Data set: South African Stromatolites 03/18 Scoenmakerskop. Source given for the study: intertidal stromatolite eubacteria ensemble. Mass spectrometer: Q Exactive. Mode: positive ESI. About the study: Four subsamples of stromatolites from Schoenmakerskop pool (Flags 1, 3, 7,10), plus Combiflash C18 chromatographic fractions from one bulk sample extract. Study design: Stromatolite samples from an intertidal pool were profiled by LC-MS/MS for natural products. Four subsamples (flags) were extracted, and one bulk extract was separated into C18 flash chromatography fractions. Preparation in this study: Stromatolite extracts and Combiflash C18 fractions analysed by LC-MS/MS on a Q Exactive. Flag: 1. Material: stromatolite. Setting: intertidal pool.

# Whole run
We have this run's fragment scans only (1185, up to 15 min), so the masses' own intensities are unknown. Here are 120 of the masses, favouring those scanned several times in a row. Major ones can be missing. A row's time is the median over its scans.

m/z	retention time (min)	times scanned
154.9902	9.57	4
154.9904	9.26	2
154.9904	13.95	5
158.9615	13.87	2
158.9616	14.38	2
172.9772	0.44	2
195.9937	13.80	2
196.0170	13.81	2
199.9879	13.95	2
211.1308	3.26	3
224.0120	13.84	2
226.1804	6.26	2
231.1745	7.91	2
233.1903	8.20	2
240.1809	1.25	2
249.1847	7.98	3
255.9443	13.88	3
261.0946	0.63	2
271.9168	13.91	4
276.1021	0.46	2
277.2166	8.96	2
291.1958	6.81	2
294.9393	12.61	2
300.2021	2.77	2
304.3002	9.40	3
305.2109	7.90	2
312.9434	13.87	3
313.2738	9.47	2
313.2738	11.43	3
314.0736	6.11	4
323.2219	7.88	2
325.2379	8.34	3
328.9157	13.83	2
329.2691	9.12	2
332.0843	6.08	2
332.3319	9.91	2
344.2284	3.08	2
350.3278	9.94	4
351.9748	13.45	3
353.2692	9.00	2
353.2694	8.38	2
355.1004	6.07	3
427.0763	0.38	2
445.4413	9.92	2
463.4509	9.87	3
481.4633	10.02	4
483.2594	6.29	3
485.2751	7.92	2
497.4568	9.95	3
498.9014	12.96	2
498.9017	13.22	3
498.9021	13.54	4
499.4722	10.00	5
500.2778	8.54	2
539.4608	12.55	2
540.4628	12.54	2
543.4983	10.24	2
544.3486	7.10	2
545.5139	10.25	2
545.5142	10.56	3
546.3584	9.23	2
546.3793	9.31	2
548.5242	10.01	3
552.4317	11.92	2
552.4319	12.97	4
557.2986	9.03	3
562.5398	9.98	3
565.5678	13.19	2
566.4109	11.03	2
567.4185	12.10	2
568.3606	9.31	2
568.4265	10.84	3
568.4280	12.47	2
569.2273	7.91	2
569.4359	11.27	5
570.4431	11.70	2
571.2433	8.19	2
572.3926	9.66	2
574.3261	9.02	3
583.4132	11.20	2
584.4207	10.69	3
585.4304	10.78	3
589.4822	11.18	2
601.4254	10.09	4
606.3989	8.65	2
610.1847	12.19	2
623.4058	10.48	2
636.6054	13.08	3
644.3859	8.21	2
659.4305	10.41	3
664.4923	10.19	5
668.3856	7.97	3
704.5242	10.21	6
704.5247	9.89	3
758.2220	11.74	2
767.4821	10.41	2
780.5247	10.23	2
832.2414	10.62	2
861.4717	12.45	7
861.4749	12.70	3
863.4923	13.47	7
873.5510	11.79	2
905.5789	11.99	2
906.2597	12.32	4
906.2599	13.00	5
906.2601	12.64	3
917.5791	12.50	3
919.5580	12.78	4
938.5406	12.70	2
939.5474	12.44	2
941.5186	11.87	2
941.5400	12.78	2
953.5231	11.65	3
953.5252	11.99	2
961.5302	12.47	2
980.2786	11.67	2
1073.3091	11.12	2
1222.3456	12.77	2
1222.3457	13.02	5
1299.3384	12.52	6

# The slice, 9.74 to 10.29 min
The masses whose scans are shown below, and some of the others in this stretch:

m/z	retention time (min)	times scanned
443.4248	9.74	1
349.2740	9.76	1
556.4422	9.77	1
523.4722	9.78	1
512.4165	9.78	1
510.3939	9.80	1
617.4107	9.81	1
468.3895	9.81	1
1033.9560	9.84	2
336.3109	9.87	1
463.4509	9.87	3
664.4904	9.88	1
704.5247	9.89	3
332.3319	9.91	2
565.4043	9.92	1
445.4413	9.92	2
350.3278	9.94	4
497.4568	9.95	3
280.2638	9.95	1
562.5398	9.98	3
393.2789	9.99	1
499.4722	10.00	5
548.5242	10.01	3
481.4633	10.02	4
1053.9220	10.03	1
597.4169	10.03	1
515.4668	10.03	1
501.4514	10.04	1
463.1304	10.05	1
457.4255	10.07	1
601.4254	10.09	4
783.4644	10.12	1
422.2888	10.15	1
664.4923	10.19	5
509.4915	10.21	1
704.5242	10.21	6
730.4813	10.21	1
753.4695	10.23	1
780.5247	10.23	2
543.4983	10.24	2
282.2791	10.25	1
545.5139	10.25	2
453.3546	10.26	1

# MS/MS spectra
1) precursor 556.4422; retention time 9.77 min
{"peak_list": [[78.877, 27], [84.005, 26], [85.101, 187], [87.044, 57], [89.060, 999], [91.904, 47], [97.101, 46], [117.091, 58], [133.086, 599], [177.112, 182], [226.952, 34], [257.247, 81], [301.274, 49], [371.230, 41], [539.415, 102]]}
Tentatively Octaethylene glycol monododecyl ether, CCCCCCCCCCCCOCCOCCOCCOCCOCCOCCOCCOCCO or a related isomer (C28H58O9, [M+NH4]+). Likely class: Organooxygen compounds.
Annotated peaks:
- 539.415: C28H59O9+ (NH3 lost)
- 301.274: C18H37O3+
- 257.247: C16H33O2+
- 177.112: C8H17O4+
- 133.086: C6H13O3+
- 117.091: C6H13O2+
- 97.101: C7H13+
- 89.060: C4H9O2+
- 87.044: C4H7O2+
- 85.101: C6H13+

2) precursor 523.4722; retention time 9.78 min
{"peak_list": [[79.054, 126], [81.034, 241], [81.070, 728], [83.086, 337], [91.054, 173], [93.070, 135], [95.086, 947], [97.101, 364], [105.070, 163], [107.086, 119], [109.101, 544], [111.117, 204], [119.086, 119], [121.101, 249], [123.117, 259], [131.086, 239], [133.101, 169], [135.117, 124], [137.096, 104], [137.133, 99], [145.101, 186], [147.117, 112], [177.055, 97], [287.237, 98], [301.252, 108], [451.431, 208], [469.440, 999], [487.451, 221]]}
Best ion formula, uncertain: C33H63O4+.
Annotated peaks:
- 487.451: C33H59O2+ (2 H2O lost)
- 469.440: C33H57O+ (3 H2O lost)
- 451.431: C33H55+
- 287.237: C20H31O+
- 147.117: C11H15+
- 145.101: C11H13+
- 137.133: C10H17+
- 137.096: C9H13O+
- 135.117: C10H15+
- 133.101: C10H13+
- 131.086: C10H11+
- 123.117: C9H15+
- 121.101: C9H13+
- 119.086: C9H11+
- 111.117: C8H15+
- 109.101: C8H13+
- 107.086: C8H11+
- 105.070: C8H9+
- 97.101: C7H13+
- 95.086: C7H11+
- 93.070: C7H9+
- 91.054: C7H7+
- 83.086: C6H11+
- 81.070: C6H9+
- 81.034: C5H5O+
- 79.054: C6H7+

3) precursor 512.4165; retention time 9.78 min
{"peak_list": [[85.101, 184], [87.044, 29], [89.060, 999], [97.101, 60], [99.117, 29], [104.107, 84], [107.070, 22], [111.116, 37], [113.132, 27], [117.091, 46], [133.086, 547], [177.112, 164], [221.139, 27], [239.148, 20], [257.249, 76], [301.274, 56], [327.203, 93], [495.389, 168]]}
Ion formula C26H58NO8+; adduct and structure open. Likely class: Organooxygen compounds.
Annotated peaks:
- 495.389: C26H55O8+ (NH3 lost)
- 327.203: C14H31O8+ (C12H27N lost)
- 177.112: C8H17O4+
- 133.086: C6H13O3+
- 117.091: C6H13O2+
- 97.101: C7H13+
- 89.060: C4H9O2+
- 85.101: C6H13+

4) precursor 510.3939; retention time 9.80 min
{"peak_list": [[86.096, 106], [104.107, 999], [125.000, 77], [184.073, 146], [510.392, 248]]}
Probably LPC O-18:0, C26H56NO6P, as [M+H]+.
Annotated peaks:
- 510.392: C26H57NO6P+ (precursor)
- 184.073: C5H15NO4P+
- 125.000: C2H6O4P+
- 104.107: C5H14NO+
- 86.096: C5H12N+

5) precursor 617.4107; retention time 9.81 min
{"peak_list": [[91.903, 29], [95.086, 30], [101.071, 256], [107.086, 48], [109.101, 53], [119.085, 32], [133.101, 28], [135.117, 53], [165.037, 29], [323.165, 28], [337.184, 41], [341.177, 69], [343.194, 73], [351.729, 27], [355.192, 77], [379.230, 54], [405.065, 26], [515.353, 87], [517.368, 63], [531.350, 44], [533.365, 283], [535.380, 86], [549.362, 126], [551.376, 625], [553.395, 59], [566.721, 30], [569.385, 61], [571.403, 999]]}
Fragments with one fitting formula: 135.117 C10H15+, 109.101 C8H13+, 101.071 C4H9N2O+.

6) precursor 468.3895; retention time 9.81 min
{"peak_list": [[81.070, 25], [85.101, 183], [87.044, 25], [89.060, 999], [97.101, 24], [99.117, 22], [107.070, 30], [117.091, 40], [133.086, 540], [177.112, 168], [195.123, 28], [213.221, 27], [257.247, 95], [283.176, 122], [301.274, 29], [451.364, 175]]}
C24H54NO7+; most likely C24H50O7 as [M+NH4]+. No structure assigned. Likely class: Organooxygen compounds.
Annotated peaks:
- 451.364: C24H51O7+ (NH3 lost)
- 283.176: C12H27O7+ (C12H27N lost)
- 257.247: C16H33O2+
- 85.101: C6H13+
Chance of each structure for C24H50O7 [M+NH4]+:
- Hexaethylene glycol monododecyl ether, CCCCCCCCCCCCOCCOCCOCCOCCOCCOCCO (38%)
- CCCCCCCCCCC(C)OCCOCCOCCOCCOCCOCCO (in silico) (5%)
- other (57%)

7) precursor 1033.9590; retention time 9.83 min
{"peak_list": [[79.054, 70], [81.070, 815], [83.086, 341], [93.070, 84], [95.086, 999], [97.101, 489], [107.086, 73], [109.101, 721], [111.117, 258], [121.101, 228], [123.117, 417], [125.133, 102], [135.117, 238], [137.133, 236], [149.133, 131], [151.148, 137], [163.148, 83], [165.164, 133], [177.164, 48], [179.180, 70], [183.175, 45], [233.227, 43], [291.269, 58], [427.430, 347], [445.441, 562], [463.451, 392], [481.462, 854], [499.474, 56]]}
Best ion formula, uncertain: C62H129O10+.
Annotated peaks:
- 499.474: C31H63O4+
- 481.462: C31H61O3+
- 463.451: C31H59O2+
- 445.441: C31H57O+
- 427.430: C31H55+
- 291.269: C20H35O+
- 233.227: C17H29+
- 183.175: C12H23O+
- 179.180: C13H23+
- 177.164: C13H21+
- 165.164: C12H21+
- 163.148: C12H19+
- 151.148: C11H19+
- 149.133: C11H17+
- 137.133: C10H17+
- 135.117: C10H15+
- 125.133: C9H17+
- 123.117: C9H15+
- 121.101: C9H13+
- 111.117: C8H15+
- 109.101: C8H13+
- 107.086: C8H11+
- 97.101: C7H13+
- 95.086: C7H11+
- 93.070: C7H9+
- 83.086: C6H11+
- 81.070: C6H9+
- 79.054: C6H7+

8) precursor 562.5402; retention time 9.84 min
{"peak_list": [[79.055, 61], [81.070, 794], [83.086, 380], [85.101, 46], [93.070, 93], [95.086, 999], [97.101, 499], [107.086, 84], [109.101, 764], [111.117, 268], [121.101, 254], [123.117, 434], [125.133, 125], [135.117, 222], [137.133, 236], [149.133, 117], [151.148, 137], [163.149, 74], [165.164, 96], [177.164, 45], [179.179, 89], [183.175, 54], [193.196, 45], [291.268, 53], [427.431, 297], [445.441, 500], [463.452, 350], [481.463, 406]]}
Fragments with one fitting formula: 165.164 C12H21+, 163.149 C12H19+, 151.148 C11H19+, 149.133 C11H17+, 137.133 C10H17+, 135.117 C10H15+, 125.133 C9H17+, 123.117 C9H15+, 121.101 C9H13+, 111.117 C8H15+, 109.101 C8H13+, 107.086 C8H11+, 97.101 C7H13+, 95.086 C7H11+, 93.070 C7H9+, 83.086 C6H11+, 81.070 C6H9+, 79.055 C6H7+.

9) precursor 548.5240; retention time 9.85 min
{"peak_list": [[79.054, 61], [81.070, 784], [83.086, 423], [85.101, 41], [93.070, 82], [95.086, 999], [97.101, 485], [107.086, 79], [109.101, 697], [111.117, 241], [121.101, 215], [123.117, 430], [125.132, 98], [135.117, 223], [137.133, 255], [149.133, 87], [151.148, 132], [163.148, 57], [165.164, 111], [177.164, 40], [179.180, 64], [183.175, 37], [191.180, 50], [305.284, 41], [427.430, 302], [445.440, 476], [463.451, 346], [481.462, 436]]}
Best ion formula, uncertain: C32H70NO5+.
Annotated peaks:
- 481.462: C31H61O3+
- 463.451: C31H59O2+
- 445.440: C31H57O+
- 191.180: C14H23+
- 179.180: C13H23+
- 165.164: C12H21+
- 163.148: C12H19+
- 151.148: C11H19+
- 149.133: C11H17+
- 137.133: C10H17+
- 135.117: C10H15+
- 125.132: C9H17+
- 123.117: C9H15+
- 121.101: C9H13+
- 111.117: C8H15+
- 109.101: C8H13+
- 107.086: C8H11+
- 97.101: C7H13+
- 95.086: C7H11+
- 93.070: C7H9+
- 85.101: C6H13+
- 83.086: C6H11+
- 81.070: C6H9+
- 79.054: C6H7+

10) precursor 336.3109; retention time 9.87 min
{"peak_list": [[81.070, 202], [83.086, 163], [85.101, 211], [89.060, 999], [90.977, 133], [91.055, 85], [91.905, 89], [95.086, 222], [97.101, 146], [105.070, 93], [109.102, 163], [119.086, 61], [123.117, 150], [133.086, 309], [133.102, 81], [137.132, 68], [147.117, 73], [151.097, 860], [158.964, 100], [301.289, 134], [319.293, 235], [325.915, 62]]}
Tentatively Triethylene Glycol Monododecyl Ether, CCCCCCCCCCCCOCCOCCOCCO or a related isomer (C18H38O4, [M+NH4]+). Likely class: Organooxygen compounds.
Annotated peaks:
- 151.097: C6H15O4+ (C12H27N lost)
- 147.117: C11H15+
- 137.132: C10H17+
- 133.102: C10H13+
- 123.117: C9H15+
- 119.086: C9H11+
- 109.102: C8H13+
- 105.070: C8H9+
- 97.101: C7H13+
- 95.086: C7H11+
- 91.055: C7H7+
- 85.101: C6H13+
- 83.086: C6H11+
- 81.070: C6H9+

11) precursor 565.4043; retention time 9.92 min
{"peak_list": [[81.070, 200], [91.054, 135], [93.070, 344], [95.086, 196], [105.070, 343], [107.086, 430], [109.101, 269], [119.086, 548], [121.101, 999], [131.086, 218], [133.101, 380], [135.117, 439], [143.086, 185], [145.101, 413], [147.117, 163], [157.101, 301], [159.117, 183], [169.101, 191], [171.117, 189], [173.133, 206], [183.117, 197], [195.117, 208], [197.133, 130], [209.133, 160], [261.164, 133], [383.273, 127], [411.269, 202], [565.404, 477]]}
Tentatively Canthaxanthin (Euglenanone), CC(C=CC=C(C)C=CC1=C(C)C(=O)CCC1(C)C)=CC=CC=C(C)C=CC=C(C)C=CC1=C(C)C(=O)CCC1(C)C or a related isomer (C40H52O2, [M+H]+). A better scan would help confirm this.
Annotated peaks:
- 565.404: C40H53O2+ (precursor)
- 411.269: C30H35O+ (C10H18O lost)
- 383.273: C29H35+ (C11H18O2 lost)
- 261.164: C20H21+
- 209.133: C16H17+
- 197.133: C15H17+
- 195.117: C15H15+
- 183.117: C14H15+
- 173.133: C13H17+
- 171.117: C13H15+
- 169.101: C13H13+
- 159.117: C12H15+
- 157.101: C12H13+
- 147.117: C11H15+
- 145.101: C11H13+
- 143.086: C11H11+
- 135.117: C10H15+
- 133.101: C10H13+
- 131.086: C10H11+
- 121.101: C9H13+
- 119.086: C9H11+
- 109.101: C8H13+
- 107.086: C8H11+
- 105.070: C8H9+
- 95.086: C7H11+
- 93.070: C7H9+
- 91.054: C7H7+
- 81.070: C6H9+
Chance of each structure for C40H52O2 [M+H]+:
- Canthaxanthin (Euglenanone), CC(C=CC=C(C)C=CC1=C(C)C(=O)CCC1(C)C)=CC=CC=C(C)C=CC=C(C)C=CC1=C(C)C(=O)CCC1(C)C (35%)
- CC(C=CC=C(C)C=CC1=CC(=O)C(C)CC1(C)C)=CC=CC=C(C)C=CC=C(C)C=CC1=C(C)C(=O)CCC1(C)C (7%)
- other (58%)

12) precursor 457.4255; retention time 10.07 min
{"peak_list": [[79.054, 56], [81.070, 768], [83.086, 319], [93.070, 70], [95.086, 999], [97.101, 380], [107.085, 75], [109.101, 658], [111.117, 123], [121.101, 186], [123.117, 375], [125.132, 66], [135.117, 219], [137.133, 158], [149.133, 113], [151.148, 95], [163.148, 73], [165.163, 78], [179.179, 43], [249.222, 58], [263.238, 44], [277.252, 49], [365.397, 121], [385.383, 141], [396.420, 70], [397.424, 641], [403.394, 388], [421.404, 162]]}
C28H57O4+; most likely C28H56O4 as [M+H]+. No structure assigned.
Annotated peaks:
- 421.404: C28H53O2+ (2 H2O lost)
- 403.394: C28H51O+ (3 H2O lost)
- 385.383: C28H49+
- 249.222: C17H29O+
- 179.179: C13H23+
- 165.163: C12H21+
- 163.148: C12H19+
- 151.148: C11H19+
- 149.133: C11H17+
- 137.133: C10H17+
- 135.117: C10H15+
- 125.132: C9H17+
- 123.117: C9H15+
- 121.101: C9H13+
- 111.117: C8H15+
- 109.101: C8H13+
- 107.085: C8H11+
- 97.101: C7H13+
- 95.086: C7H11+
- 93.070: C7H9+
- 83.086: C6H11+
- 81.070: C6H9+
- 79.054: C6H7+
Chance of each structure for C28H56O4 [M+H]+:
- 2-[1,2,2-tris(2-hydroxyethyl)cycloicosyl]ethanol, OCCC1(CCO)CCCCCCCCCCCCCCCCCCC1(CCO)CCO (10%)
- [1,2,2-tris(hydroxymethyl)cyclotetracosyl]methanol, OCC1(CO)CCCCCCCCCCCCCCCCCCCCCCC1(CO)CO (4%)
- other (86%)

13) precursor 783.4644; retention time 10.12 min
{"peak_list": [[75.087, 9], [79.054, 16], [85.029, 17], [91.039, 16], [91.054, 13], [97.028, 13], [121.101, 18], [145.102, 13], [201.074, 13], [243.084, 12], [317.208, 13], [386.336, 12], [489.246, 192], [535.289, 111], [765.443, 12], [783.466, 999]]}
Fragments with one fitting formula: 145.102 C11H13+, 121.101 C9H13+, 97.028 C5H5O2+, 91.054 C7H7+, 91.039 C3H7O3+, 85.029 C4H5O2+, 79.054 C6H7+.

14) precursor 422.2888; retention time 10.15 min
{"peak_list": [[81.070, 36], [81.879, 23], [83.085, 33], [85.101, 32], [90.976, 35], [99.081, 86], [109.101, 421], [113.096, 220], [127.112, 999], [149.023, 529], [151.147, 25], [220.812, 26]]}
Best ion formula, uncertain: C24H40NO5+.
Annotated peaks:
- 149.023: C8H5O3+
- 127.112: C8H15O+
- 113.096: C7H13O+
- 109.101: C8H13+
- 99.081: C6H11O+

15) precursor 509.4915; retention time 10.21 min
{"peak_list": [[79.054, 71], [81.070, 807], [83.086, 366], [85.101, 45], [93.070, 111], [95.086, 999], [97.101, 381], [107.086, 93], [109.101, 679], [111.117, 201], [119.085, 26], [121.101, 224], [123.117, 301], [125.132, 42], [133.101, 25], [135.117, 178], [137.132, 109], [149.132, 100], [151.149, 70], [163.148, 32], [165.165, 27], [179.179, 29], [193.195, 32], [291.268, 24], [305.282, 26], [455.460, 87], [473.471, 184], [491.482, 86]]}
Best ion formula, uncertain: C33H65O3+.
Annotated peaks:
- 491.482: C33H63O2+ (H2O lost)
- 473.471: C33H61O+ (2 H2O lost)
- 455.460: C33H59+ (3 H2O lost)
- 151.149: C11H19+
- 149.132: C11H17+
- 137.132: C10H17+
- 135.117: C10H15+
- 125.132: C9H17+
- 123.117: C9H15+
- 121.101: C9H13+
- 111.117: C8H15+
- 109.101: C8H13+
- 107.086: C8H11+
- 97.101: C7H13+
- 95.086: C7H11+
- 93.070: C7H9+
- 85.101: C6H13+
- 83.086: C6H11+
- 81.070: C6H9+
- 79.054: C6H7+

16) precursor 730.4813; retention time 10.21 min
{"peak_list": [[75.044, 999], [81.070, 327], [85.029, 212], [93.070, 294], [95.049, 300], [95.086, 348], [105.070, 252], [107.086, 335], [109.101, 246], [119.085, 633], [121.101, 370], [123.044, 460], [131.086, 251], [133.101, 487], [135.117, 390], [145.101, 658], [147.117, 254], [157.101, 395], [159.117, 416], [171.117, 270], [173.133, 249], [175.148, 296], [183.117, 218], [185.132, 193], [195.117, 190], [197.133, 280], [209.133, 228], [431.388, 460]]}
Tentative formulas, best first: C42H69NO7P+ 0.54. The first would be C42H68NO7P as [M+H]+. Under C42H69NO7P+: assigned ions: 431.388 C29H51O2+, 209.133 C16H17+, 197.133 C15H17+, 195.117 C15H15+, 185.132 C14H17+, 183.117 C14H15+, 175.148 C13H19+, 173.133 C13H17+, 171.117 C13H15+, 159.117 C12H15+, 157.101 C12H13+, 147.117 C11H15+, 145.101 C11H13+, 135.117 C10H15+, 133.101 C10H13+, 131.086 C10H11+, 123.044 C7H7O2+, 121.101 C9H13+, 119.085 C9H11+, 109.101 C8H13+, 107.086 C8H11+, 105.070 C8H9+, 95.086 C7H11+, 95.049 C6H7O+, 93.070 C7H9+, 85.029 C4H5O2+, 81.070 C6H9+, 75.044 C3H7O2+.

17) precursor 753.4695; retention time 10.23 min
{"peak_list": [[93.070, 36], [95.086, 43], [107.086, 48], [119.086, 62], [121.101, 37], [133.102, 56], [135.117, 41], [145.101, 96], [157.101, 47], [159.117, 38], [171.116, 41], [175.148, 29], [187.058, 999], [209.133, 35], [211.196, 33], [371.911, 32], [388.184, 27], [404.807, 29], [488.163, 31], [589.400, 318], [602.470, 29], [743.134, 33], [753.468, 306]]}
C46H66NaO7+; most likely C46H66O7 as [M+Na]+. No structure assigned. Likely class: Prenol lipids.
Annotated peaks:
- 753.468: C46H66NaO7+ (precursor)
- 589.400: C40H54NaO2+ (C6H12O5 lost)
- 187.058: C6H12NaO5+
- 171.116: C13H15+
- 157.101: C12H13+
- 145.101: C11H13+
- 135.117: C10H15+
- 133.102: C10H13+
- 119.086: C9H11+
- 107.086: C8H11+
- 95.086: C7H11+

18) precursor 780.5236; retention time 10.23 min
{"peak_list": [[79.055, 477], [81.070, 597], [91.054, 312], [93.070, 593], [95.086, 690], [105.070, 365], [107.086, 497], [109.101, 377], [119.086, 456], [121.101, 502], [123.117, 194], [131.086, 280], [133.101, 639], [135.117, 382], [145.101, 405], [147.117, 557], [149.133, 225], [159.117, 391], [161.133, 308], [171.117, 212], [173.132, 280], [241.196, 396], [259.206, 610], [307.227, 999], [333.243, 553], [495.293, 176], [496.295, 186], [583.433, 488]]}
Fragments with one fitting formula: 173.132 C13H17+, 171.117 C13H15+, 161.133 C12H17+, 159.117 C12H15+, 149.133 C11H17+, 147.117 C11H15+, 145.101 C11H13+, 135.117 C10H15+, 133.101 C10H13+, 131.086 C10H11+, 123.117 C9H15+, 121.101 C9H13+, 119.086 C9H11+, 109.101 C8H13+, 107.086 C8H11+, 105.070 C8H9+, 95.086 C7H11+, 93.070 C7H9+, 91.054 C7H7+, 81.070 C6H9+, 79.055 C6H7+. Often a marker: 91.054 (benzyl or tropylium); isomers are possible.

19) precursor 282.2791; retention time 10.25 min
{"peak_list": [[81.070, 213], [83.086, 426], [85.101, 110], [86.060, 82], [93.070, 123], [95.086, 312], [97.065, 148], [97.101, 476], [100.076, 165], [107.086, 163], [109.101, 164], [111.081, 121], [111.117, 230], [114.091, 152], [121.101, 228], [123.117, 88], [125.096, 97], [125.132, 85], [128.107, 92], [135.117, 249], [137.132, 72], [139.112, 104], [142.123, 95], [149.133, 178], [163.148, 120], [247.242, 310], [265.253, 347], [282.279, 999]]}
A weak lead: FA 18:1 amide, C18H35NO, [M+H]+.
Annotated peaks:
- 282.279: C18H36NO+ (precursor)
- 265.253: C18H33O+ (NH3 lost)
- 247.242: C18H31+ (H2O + NH3 lost)
- 149.133: C11H17+
- 142.123: C8H16NO+ (C10H20 lost)
- 139.112: C9H15O+ (C9H21N lost)
- 137.132: C10H17+ (C8H19NO lost)
- 135.117: C10H15+
- 128.107: C7H14NO+ (C11H22 lost)
- 125.132: C9H17+ (C9H19NO lost)
- 125.096: C8H13O+ (C10H23N lost)
- 123.117: C9H15+ (C9H21NO lost)
- 121.101: C9H13+
- 114.091: C6H12NO+ (C12H24 lost)
- 111.117: C8H15+ (C10H21NO lost)
- 111.081: C7H11O+ (C11H25N lost)
- 109.101: C8H13+ (C10H23NO lost)
- 107.086: C8H11+
- 100.076: C5H10NO+ (C13H26 lost)
- 97.101: C7H13+ (C11H23NO lost)
- 97.065: C6H9O+ (C12H27N lost)
- 95.086: C7H11+ (C11H25NO lost)
- 93.070: C7H9+
- 86.060: C4H8NO+ (C14H28 lost)
- 85.101: C6H13+ (C12H23NO lost)
- 83.086: C6H11+ (C12H25NO lost)
- 81.070: C6H9+

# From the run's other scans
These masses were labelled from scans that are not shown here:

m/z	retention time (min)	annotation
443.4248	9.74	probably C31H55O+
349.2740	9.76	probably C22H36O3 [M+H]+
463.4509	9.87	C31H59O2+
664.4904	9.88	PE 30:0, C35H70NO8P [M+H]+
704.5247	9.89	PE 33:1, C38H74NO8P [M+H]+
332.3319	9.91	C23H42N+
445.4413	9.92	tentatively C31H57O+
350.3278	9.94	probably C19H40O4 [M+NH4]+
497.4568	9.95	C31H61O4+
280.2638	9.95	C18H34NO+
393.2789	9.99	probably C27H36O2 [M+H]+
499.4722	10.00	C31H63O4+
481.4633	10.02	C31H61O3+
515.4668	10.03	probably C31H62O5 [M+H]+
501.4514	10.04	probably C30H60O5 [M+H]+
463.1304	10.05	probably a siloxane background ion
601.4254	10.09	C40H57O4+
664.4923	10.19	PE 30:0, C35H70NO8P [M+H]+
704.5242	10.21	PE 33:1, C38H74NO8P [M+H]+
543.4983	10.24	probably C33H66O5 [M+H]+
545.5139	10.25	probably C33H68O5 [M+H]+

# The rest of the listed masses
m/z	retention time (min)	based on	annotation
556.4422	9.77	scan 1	tentatively Octaethylene glycol monododecyl ether or an isomer, C28H58O9 [M+NH4]+, usually a lab contaminant
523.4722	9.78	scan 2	tentatively C33H63O4+
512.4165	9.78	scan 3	C26H58NO8+
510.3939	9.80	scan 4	likely LPC O-18:0, C26H56NO6P [M+H]+
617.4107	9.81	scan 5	no label
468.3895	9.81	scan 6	probably C24H50O7 [M+NH4]+
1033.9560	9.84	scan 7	tentatively C62H129O10+
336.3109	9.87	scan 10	tentatively Triethylene Glycol Monododecyl Ether or an isomer, C18H38O4 [M+NH4]+, usually a lab contaminant
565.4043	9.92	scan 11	tentatively Canthaxanthin (Euglenanone) or an isomer, C40H52O2 [M+H]+
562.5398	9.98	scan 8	no label
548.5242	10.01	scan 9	tentatively C32H70NO5+
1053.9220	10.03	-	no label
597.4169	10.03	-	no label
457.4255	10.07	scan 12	probably C28H56O4 [M+H]+
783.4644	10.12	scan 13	no label
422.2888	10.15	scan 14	tentatively C24H40NO5+
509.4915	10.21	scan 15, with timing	probably [M+H-2H2O]+ of the molecule that gives 545.5139 (C33H68O5)
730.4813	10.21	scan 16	no label
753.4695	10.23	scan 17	probably C46H66O7 [M+Na]+
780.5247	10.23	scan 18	no label
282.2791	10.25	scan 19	tentatively FA 18:1 amide, C18H35NO [M+H]+, usually a lab contaminant
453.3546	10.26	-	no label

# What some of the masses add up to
- At 10.25 min, 2 masses probably come from one molecule, C33H68O5: 545.5139 [M+H]+ and 509.4915 [M+H-2H2O]+.